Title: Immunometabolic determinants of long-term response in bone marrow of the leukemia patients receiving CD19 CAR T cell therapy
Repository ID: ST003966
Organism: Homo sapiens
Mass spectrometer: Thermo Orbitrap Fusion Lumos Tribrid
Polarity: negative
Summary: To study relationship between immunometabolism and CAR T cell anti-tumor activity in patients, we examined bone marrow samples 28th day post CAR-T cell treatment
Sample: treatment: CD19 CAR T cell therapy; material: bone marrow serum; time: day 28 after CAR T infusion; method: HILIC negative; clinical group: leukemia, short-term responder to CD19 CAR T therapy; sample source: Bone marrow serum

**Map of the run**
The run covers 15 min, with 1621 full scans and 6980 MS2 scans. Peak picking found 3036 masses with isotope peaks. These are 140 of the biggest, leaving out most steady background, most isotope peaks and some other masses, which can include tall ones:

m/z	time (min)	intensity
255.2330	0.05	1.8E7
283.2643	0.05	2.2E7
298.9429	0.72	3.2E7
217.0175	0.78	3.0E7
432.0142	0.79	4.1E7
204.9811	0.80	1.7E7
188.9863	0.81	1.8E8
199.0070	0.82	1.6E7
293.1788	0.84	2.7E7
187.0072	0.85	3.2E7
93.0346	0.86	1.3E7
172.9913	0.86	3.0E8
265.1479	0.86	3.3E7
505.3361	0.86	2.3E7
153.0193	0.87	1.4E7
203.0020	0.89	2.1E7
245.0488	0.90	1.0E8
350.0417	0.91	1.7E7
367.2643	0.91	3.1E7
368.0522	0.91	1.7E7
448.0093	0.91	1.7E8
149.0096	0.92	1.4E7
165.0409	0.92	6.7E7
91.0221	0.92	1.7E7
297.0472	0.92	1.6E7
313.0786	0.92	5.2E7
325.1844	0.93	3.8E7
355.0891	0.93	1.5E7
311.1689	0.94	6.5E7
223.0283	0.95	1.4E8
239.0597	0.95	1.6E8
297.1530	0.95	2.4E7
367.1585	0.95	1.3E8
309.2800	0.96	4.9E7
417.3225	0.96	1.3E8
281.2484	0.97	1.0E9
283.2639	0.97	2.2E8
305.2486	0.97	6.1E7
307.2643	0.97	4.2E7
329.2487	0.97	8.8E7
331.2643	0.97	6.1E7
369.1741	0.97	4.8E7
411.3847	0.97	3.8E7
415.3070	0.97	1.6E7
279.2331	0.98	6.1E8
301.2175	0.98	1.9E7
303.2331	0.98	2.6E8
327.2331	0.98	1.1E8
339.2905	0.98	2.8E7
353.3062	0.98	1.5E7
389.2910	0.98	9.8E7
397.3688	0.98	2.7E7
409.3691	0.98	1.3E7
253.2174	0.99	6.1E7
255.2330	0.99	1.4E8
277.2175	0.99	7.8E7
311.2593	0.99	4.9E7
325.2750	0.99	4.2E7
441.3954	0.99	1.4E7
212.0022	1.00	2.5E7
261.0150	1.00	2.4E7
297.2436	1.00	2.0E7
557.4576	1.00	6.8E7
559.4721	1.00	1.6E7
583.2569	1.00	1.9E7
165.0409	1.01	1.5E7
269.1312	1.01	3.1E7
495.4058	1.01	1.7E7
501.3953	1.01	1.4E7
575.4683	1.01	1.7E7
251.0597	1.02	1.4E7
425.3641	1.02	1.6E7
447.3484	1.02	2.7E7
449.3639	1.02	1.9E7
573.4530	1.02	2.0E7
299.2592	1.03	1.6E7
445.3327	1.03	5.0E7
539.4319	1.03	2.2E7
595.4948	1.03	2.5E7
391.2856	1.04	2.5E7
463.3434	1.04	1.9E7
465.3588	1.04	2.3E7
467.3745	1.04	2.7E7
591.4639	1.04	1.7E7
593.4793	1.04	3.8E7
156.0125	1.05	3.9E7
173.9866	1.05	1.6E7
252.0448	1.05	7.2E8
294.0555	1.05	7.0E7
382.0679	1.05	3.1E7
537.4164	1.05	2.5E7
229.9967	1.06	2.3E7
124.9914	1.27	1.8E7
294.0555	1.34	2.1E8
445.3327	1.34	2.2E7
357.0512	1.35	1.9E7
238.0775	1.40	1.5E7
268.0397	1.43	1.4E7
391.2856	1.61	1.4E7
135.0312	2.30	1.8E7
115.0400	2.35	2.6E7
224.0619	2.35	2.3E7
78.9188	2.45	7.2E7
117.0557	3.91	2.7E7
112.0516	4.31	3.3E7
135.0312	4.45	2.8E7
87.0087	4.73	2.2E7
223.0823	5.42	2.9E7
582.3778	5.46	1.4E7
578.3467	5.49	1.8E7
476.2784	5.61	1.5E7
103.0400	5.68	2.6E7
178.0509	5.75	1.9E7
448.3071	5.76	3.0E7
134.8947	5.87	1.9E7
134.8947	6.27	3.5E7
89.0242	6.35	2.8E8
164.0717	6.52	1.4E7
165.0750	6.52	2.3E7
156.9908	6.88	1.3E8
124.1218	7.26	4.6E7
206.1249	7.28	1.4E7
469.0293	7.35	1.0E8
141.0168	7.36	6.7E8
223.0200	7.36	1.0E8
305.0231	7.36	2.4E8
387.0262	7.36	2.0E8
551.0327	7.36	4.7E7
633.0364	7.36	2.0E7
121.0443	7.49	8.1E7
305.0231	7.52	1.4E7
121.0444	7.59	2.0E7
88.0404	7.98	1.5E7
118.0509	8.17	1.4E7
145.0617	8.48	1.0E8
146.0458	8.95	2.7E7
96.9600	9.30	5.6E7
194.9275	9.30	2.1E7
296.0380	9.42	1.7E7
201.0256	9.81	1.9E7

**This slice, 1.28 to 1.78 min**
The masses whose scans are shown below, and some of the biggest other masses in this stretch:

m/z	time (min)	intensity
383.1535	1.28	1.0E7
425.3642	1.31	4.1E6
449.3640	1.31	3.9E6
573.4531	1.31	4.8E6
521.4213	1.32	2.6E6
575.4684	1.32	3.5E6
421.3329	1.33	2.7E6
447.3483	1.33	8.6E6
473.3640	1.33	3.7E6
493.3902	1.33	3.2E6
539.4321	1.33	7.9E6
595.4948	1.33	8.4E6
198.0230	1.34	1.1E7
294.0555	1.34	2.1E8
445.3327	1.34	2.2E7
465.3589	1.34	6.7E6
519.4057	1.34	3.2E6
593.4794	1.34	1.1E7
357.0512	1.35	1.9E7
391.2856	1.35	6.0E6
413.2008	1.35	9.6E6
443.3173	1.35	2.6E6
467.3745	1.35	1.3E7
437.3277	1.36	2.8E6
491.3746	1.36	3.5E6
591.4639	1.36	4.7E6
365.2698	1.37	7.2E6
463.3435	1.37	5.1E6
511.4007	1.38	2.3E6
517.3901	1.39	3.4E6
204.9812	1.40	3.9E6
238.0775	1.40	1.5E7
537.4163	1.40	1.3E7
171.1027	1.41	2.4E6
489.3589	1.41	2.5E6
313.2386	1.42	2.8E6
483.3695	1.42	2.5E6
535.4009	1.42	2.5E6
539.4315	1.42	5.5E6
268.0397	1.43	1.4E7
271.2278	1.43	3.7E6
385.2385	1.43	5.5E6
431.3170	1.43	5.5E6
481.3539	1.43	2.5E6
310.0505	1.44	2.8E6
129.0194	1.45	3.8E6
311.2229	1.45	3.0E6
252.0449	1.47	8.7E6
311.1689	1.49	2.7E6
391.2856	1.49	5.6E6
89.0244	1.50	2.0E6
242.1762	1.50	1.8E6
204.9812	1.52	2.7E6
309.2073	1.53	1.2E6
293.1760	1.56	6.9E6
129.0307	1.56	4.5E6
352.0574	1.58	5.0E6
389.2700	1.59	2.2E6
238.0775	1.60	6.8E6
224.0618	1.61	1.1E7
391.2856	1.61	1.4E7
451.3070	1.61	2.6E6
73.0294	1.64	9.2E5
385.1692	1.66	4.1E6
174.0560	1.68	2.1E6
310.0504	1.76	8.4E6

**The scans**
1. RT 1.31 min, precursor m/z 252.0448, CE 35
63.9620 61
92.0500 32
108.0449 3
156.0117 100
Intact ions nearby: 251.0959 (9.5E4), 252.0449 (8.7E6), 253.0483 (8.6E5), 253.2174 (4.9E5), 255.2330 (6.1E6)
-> Ion C10H10N3O3S-, likely [M-H]- of C10H11N3O3S; structure open.
Peaks: 92.0500: C6H6N-; 156.0117: C6H6NO2S- (loss of C4H4N2O)

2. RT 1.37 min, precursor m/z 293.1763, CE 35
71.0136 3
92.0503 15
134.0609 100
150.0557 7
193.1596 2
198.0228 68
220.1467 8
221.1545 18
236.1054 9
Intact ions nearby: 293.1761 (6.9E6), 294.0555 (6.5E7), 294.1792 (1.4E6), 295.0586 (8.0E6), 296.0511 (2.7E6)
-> Ion C17H25O4-, likely [M-H]- of C17H26O4; structure open. Some main peaks are unassigned, so the spectrum may be mixed.

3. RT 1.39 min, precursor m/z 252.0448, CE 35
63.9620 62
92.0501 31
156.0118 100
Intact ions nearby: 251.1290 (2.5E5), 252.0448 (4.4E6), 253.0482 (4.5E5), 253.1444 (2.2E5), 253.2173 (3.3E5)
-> Ion C10H10N3O3S-, likely [M-H]- of C10H11N3O3S; structure open. Likely class: Benzene and substituted derivatives.
Peaks: 92.0501: C6H6N-; 156.0118: C6H6NO2S- (loss of C4H4N2O)

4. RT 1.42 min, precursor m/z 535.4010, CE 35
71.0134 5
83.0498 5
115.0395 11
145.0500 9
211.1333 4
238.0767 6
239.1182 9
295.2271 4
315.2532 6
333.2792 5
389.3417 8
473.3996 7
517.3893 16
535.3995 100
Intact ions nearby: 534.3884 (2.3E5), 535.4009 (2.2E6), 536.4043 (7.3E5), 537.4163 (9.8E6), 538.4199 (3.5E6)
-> Ion C32H55O6-, likely [M-H]- of C32H56O6; structure open.
Peaks: 71.0134: C3H3O2-; 83.0498: C5H7O-; 115.0395: C5H7O3-; 145.0500: C6H9O4-; 211.1333: C12H19O3-; 295.2271: C18H31O3-; 315.2532: C18H35O4-; 333.2792: C22H37O2-; 389.3417: C26H45O2-; 535.3995: C32H55O6- (precursor)

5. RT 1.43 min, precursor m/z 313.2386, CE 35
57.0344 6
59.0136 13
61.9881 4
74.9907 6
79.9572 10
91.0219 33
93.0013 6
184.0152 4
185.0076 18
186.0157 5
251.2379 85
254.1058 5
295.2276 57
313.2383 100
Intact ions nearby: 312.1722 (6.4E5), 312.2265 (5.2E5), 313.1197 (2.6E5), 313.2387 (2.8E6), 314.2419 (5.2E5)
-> Ion C18H33O4-, likely [M-H]- of C18H34O4; structure open.

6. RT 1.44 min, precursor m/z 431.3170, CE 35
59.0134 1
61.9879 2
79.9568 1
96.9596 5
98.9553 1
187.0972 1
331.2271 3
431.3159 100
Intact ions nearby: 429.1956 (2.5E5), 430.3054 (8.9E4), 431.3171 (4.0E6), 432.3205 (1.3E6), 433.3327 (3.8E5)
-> Ion formula probably C27H43O4-. A better scan would help confirm this.

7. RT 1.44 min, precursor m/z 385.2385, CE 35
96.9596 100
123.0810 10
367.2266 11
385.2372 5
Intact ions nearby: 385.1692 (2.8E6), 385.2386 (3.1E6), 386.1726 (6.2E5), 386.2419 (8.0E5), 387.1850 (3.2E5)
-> Ion C24H33O4-, likely [M-H]- of C24H34O4; structure open. Some main peaks are unassigned, so the spectrum may be mixed.

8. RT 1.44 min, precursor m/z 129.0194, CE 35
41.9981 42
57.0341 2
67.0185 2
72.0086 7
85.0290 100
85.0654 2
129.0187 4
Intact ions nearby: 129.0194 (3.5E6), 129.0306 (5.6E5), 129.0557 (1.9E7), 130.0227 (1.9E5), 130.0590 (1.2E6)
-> Ion C5H5O4-, likely [M-H]- of C5H6O4; structure open.
Peaks: 85.0290: C4H5O2- (loss of CO2); 129.0187: C5H5O4- (precursor)

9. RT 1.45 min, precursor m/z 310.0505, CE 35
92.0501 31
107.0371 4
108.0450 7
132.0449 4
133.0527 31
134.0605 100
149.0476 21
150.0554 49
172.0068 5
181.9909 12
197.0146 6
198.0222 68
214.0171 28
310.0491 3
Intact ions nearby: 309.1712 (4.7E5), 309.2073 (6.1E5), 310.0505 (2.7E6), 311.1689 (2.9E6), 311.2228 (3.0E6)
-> Ion C12H12N3O5S-, likely [M-H]- of C12H13N3O5S; structure open.
Peaks: 92.0501: C6H6N-; 108.0450: C6H6NO-; 132.0449: C8H6NO-; 133.0527: C8H7NO-•; 134.0605: C8H8NO-; 149.0476: C8H7NO2-•; 150.0554: C8H8NO2-; 172.0068: C6H6NO3S-; 181.9909: C7H4NO3S-; 198.0222: C8H8NO3S-; 214.0171: C8H8NO4S- (loss of C4H4N2O); 310.0491: C12H12N3O5S- (precursor)
Ranked candidates for C12H13N3O5S [M-H]-: N4-acetyl-5-hydroxysulfamethoxazole*, CC(=O)Nc1ccc(S(=O)(=O)Nc2cc(CO)on2)cc1: 30%; COc1cc(NS(=O)(=O)c2ccc(NC(C)=O)cc2)no1 (in silico): 3%; other: 67%

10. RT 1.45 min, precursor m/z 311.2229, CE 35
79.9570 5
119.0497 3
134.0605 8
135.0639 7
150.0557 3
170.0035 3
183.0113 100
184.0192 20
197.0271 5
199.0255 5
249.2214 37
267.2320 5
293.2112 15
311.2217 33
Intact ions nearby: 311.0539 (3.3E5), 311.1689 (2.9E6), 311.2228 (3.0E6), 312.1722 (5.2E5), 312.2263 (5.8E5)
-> Ion formula C18H31O4-; adduct and structure open. The spectrum may be mixed.

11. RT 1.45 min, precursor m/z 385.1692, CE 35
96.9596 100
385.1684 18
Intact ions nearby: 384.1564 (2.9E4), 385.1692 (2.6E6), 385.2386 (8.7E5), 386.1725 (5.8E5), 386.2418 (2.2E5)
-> Ion C19H29O6S-, likely [M-H]- of C19H30O6S; structure open. A better scan would help confirm this.
Peaks: 96.9596: HO4S-; 385.1684: C19H29O6S- (precursor)
Ranked candidates for C19H30O6S [M-H]-: CC12CCC(OS(=O)(=O)O)CC1=CCC1C2CCC2(C)C(O)C(O)CC12: 9%; CC12CCC3C(CCC4C(O)C(OS(=O)(=O)O)CCC43C)C1CCC2=O: 7%; 11-beta-Hydroxyandrosterone-3-sulfate, CC12CC(O)C3C(CCC4CC(OS(=O)(=O)O)CCC43C)C1CCC2=O: 7%; CC12CCC(O)CC1=CC(O)C1C2CCC2(C)C(OS(=O)(=O)O)CCC12: 3%; other: 74%

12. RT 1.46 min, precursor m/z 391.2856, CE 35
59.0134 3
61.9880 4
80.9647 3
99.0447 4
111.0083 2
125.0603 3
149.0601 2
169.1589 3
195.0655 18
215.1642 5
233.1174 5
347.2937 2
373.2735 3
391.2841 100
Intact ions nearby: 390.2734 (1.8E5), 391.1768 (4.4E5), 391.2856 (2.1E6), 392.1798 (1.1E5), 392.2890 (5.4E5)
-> Ion formula C24H39O4-; adduct and structure open.
Peaks: 59.0134: C2H3O2-; 99.0447: C5H7O2-; 111.0083: C5H3O3-; 125.0603: C7H9O2-; 149.0601: C9H9O2-; 169.1589: C11H21O-; 195.0655: C10H11O4-; 215.1642: C12H23O3-; 233.1174: C14H17O3-; 347.2937: C23H39O2- (loss of CO2); 373.2735: C24H37O3- (loss of H2O); 391.2841: C24H39O4- (precursor)

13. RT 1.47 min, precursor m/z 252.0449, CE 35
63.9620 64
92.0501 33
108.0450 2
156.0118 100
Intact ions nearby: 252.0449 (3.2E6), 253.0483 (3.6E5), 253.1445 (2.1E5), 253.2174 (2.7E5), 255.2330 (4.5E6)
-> Ion C10H10N3O3S-, likely [M-H]- of C10H11N3O3S; structure open. Likely class: Benzene and substituted derivatives.
Peaks: 92.0501: C6H6N-; 156.0118: C6H6NO2S- (loss of C4H4N2O)

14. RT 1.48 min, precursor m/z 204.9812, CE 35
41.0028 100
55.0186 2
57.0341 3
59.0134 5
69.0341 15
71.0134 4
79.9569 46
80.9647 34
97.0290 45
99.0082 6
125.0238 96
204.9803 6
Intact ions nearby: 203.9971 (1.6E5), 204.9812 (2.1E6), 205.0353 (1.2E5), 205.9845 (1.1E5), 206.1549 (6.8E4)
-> Ion C6H5O6S-, likely [M-H]- of C6H6O6S; structure open.
Peaks: 41.0028: C2HO-; 59.0134: C2H3O2-; 69.0341: C4H5O-; 71.0134: C3H3O2-; 80.9647: HO3S-; 97.0290: C5H5O2-; 99.0082: C4H3O3-; 125.0238: C6H5O3- (loss of SO3); 204.9803: C6H5O6S- (precursor)

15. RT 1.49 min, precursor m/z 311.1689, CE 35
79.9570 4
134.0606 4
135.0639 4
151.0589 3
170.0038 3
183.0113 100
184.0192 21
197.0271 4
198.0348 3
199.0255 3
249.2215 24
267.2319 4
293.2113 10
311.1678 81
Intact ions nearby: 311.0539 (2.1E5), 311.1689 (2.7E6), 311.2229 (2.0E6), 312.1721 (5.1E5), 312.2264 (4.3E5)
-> Ion C17H27O3S-, likely [M-H]- of C17H28O3S; structure open.
Peaks: 183.0113: C8H7O3S-; 184.0192: C8H8O3S-•; 311.1678: C17H27O3S- (precursor)
Ranked candidates for C17H28O3S [M-H]-: 4-undecan-3-ylbenzenesulfonic acid, CCCCCCCCC(CC)c1ccc(S(=O)(=O)O)cc1: 13%; 4-undecan-6-ylbenzenesulfonic acid, CCCCCC(CCCCC)c1ccc(S(=O)(=O)O)cc1: 11%; C11-LAS, CCCCCCC(CCCC)c1ccc(S(=O)(=O)O)cc1: 7%; 4-undecan-2-ylbenzenesulfonic acid, CCCCCCCCCC(C)c1ccc(S(=O)(=O)O)cc1: 7%; other: 62%

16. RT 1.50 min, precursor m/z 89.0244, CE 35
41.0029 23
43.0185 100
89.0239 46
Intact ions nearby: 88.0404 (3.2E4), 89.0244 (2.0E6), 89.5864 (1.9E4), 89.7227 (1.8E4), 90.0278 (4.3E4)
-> Ion formula C3H5O3-; adduct and structure open.
Peaks: 41.0029: C2HO- (loss of CH4O2); 43.0185: C2H3O- (loss of CH2O2); 89.0239: C3H5O3- (precursor)

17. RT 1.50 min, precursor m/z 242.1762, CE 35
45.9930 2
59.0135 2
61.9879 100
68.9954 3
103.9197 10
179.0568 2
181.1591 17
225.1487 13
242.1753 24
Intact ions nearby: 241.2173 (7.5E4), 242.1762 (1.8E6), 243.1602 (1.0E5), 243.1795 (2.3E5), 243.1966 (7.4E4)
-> Ion formula C13H24NO3-; adduct and structure open.
Peaks: 181.1591: C12H21O- (loss of CH3NO2); 225.1487: C13H21O3- (loss of NH3); 242.1753: C13H24NO3- (precursor)

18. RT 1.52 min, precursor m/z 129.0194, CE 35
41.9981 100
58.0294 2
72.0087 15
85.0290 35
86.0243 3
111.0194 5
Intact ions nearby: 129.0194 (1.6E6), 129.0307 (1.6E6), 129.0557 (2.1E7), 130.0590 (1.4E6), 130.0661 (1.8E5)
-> Ion C5H5O4-, likely [M-H]- of C5H6O4; structure open. Some main peaks are unassigned, so the spectrum may be mixed. The spectrum may be mixed.

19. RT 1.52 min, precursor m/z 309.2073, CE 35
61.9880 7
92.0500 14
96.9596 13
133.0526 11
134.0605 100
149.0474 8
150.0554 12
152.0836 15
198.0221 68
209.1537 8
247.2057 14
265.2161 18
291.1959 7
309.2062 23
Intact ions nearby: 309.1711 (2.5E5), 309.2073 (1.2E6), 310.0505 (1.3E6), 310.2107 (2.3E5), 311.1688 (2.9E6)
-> Ion C18H29O4-, likely [M-H]- of C18H30O4; structure open. Some main peaks are unassigned, so the spectrum may be mixed.

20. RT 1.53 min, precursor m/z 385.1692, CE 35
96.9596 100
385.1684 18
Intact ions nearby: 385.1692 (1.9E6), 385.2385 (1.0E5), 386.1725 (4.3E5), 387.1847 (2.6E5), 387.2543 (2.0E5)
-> Ion C19H29O6S-, likely [M-H]- of C19H30O6S; structure open. A better scan would help confirm this.
Peaks: 96.9596: HO4S-; 385.1684: C19H29O6S- (precursor)
Ranked candidates for C19H30O6S [M-H]-: CC12CCC(OS(=O)(=O)O)CC1=CCC1C2CCC2(C)C(O)C(O)CC12: 9%; CC12CCC3C(CCC4C(O)C(OS(=O)(=O)O)CCC43C)C1CCC2=O: 7%; 11-beta-Hydroxyandrosterone-3-sulfate, CC12CC(O)C3C(CCC4CC(OS(=O)(=O)O)CCC43C)C1CCC2=O: 7%; CC12CCC(O)CC1=CC(O)C1C2CCC2(C)C(OS(=O)(=O)O)CCC12: 3%; other: 74%

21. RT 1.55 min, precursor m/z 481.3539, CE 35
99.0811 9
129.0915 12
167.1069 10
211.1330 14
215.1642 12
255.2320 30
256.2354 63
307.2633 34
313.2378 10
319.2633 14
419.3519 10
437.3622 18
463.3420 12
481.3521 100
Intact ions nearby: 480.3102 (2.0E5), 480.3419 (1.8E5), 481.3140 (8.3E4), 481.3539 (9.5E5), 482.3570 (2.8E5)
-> Ion formula C28H49O6-; adduct and structure open.
Peaks: 99.0811: C6H11O-; 129.0915: C7H13O2-; 167.1069: C10H15O2-; 211.1330: C12H19O3-; 215.1642: C12H23O3-; 255.2320: C16H31O2-; 307.2633: C20H35O2-; 313.2378: C18H33O4-; 319.2633: C21H35O2-; 419.3519: C27H47O3- (loss of CH2O3); 437.3622: C27H49O4- (loss of CO2); 463.3420: C28H47O5- (loss of H2O); 481.3521: C28H49O6- (precursor)

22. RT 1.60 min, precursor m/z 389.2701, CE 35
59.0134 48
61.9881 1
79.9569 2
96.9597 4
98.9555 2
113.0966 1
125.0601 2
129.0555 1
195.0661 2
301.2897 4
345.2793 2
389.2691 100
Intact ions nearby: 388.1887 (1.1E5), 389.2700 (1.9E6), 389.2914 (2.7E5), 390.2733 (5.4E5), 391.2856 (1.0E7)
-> Ion formula probably C24H37O4-.
Peaks: 59.0134: C2H3O2-; 389.2691: C24H37O4- (precursor)

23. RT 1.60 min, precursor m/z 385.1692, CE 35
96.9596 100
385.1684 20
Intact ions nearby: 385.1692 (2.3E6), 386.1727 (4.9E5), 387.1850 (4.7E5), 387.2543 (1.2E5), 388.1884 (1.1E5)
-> Ion C19H29O6S-, likely [M-H]- of C19H30O6S; structure open. A better scan would help confirm this.
Peaks: 96.9596: HO4S-; 385.1684: C19H29O6S- (precursor)
Ranked candidates for C19H30O6S [M-H]-: CC12CCC(OS(=O)(=O)O)CC1=CCC1C2CCC2(C)C(O)C(O)CC12: 9%; CC12CCC3C(CCC4C(O)C(OS(=O)(=O)O)CCC43C)C1CCC2=O: 7%; 11-beta-Hydroxyandrosterone-3-sulfate, CC12CC(O)C3C(CCC4CC(OS(=O)(=O)O)CCC43C)C1CCC2=O: 7%; CC12CCC(O)CC1=CC(O)C1C2CCC2(C)C(OS(=O)(=O)O)CCC12: 3%; other: 74%

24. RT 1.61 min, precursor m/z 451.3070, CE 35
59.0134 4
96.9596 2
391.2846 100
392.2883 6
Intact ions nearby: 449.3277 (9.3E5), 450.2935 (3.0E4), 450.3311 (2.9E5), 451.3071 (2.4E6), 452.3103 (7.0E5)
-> Ion formula C26H43O6-; adduct and structure open.

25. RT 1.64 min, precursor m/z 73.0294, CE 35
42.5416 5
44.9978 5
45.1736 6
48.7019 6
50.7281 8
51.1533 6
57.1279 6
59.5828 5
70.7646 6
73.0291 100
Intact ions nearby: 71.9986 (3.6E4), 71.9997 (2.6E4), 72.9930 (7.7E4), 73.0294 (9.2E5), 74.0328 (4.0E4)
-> Ion formula C3H5O2-; adduct and structure open. A better scan would help confirm this.

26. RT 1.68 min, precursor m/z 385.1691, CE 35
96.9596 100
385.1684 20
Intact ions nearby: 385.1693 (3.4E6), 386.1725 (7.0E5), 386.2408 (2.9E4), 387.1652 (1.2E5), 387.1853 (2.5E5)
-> Ion C19H29O6S-, likely [M-H]- of C19H30O6S; structure open. Likely class: Steroids and steroid derivatives. A better scan would help confirm this.
Peaks: 96.9596: HO4S-; 385.1684: C19H29O6S- (precursor)
Ranked candidates for C19H30O6S [M-H]-: CC12CCC(OS(=O)(=O)O)CC1=CCC1C2CCC2(C)C(O)C(O)CC12: 9%; CC12CCC3C(CCC4C(O)C(OS(=O)(=O)O)CCC43C)C1CCC2=O: 7%; 11-beta-Hydroxyandrosterone-3-sulfate, CC12CC(O)C3C(CCC4CC(OS(=O)(=O)O)CCC43C)C1CCC2=O: 7%; CC12CCC(O)CC1=CC(O)C1C2CCC2(C)C(OS(=O)(=O)O)CCC12: 3%; other: 74%

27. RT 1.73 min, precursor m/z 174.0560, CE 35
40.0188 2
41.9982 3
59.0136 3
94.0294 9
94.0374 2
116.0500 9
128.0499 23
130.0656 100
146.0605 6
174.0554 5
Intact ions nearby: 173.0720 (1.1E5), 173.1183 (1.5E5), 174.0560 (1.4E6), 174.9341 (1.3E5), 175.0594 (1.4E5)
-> Ion formula C10H8NO2-; adduct and structure open.
Peaks: 94.0294: C5H4NO- (loss of C5H4O); 116.0500: C8H6N- (loss of C2H2O2); 128.0499: C9H6N- (loss of CH2O2); 130.0656: C9H8N- (loss of CO2); 146.0605: C9H8NO- (loss of CO); 174.0554: C10H8NO2- (precursor)

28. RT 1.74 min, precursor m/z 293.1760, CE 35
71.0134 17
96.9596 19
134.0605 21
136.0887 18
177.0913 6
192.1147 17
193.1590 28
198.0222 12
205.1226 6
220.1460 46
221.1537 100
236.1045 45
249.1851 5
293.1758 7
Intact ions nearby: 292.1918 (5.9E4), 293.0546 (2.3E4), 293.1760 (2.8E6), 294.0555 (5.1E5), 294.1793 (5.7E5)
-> Ion formula C17H25O4-; adduct and structure open.
Peaks: 71.0134: C3H3O2-; 136.0887: C9H12O-•; 177.0913: C11H13O2-; 192.1147: C12H16O2-•; 193.1590: C13H21O-; 205.1226: C13H17O2- (loss of C4H8O2); 220.1460: C14H20O2-•; 221.1537: C14H21O2- (loss of C3H4O2); 236.1045: C13H16O4-•; 249.1851: C16H25O2- (loss of CO2); 293.1758: C17H25O4- (precursor)

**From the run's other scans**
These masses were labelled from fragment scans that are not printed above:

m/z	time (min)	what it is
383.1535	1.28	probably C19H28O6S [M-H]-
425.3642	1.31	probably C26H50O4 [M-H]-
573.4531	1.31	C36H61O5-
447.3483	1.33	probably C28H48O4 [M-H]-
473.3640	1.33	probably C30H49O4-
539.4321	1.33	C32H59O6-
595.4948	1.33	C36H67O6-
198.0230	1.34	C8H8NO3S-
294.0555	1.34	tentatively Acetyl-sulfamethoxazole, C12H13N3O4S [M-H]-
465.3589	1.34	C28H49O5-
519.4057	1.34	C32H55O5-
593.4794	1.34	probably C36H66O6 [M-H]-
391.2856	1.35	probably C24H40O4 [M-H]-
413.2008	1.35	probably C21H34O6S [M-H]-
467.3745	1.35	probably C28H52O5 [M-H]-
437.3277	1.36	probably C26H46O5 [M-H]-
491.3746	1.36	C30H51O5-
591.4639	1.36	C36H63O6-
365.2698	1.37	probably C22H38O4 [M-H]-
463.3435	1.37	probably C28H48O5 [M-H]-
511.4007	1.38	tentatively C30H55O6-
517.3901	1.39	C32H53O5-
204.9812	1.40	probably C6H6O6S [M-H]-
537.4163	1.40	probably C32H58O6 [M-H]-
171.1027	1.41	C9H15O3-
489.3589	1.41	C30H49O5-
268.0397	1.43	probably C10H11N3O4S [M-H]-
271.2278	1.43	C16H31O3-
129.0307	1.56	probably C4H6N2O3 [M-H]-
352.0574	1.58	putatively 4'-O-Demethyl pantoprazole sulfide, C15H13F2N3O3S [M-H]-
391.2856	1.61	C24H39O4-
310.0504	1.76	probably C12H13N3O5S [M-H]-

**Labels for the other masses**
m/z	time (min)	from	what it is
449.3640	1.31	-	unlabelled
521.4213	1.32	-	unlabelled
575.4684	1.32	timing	probably [M-H-H2O]- of the molecule that gives 593.4794 (C36H66O6)
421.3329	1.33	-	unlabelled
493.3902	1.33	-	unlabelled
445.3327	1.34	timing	probably [M-H-H2O]- of the molecule that gives 463.3435 (C28H48O5)
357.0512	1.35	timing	probably [M+NO3]- of the molecule that gives 294.0555 (tentatively Acetyl-sulfamethoxazole)
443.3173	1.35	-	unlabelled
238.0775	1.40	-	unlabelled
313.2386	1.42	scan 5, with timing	C18H33O4-, probably an in-source fragment of the molecule that gives 481.3539 (C28H49O6-)
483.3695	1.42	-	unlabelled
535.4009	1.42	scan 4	probably C32H56O6 [M-H]-
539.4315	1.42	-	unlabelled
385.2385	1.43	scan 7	probably C24H34O4 [M-H]- (the spectrum may be mixed)
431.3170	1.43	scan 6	tentatively C27H43O4-
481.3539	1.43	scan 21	C28H49O6-
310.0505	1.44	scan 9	probably C12H13N3O5S [M-H]-
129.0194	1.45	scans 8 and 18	probably C5H6O4 [M-H]-
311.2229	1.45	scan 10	probably C18H31O4- (the spectrum may be mixed)
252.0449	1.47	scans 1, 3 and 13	probably C10H11N3O3S [M-H]-
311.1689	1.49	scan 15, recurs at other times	probably C17H28O3S [M-H]- (perhaps background, or a peak's tail)
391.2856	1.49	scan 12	C24H39O4-
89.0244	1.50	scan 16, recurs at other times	C3H5O3- (perhaps background, or a peak's tail)
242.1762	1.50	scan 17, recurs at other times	C13H24NO3- (perhaps background, or a peak's tail)
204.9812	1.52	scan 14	probably C6H6O6S [M-H]-
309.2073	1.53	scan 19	probably C18H30O4 [M-H]- (the spectrum may be mixed)
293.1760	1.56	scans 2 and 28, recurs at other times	probably C17H26O4 [M-H]- (the spectrum may be mixed) (perhaps background, or a peak's tail)
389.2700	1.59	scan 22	tentatively C24H37O4-
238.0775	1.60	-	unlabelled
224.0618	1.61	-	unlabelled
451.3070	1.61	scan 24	probably C26H43O6-
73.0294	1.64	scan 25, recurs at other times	probably C3H5O2- (perhaps background, or a peak's tail)
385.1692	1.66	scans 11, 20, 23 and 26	probably C19H30O6S [M-H]-
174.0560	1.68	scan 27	C10H8NO2-

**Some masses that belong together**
- At 1.34 min, 2 masses probably come from one molecule, tentatively Acetyl-sulfamethoxazole (C12H13N3O4S): 294.0555 [M-H]- and 357.0512 [M+NO3]-.
- At 1.34 min, 2 masses probably come from one molecule, C36H66O6: 593.4794 [M-H]- and 575.4684 [M-H-H2O]-.
- At 1.37 min, 2 masses probably come from one molecule, C28H48O5: 463.3435 [M-H]- and 445.3327 [M-H-H2O]-.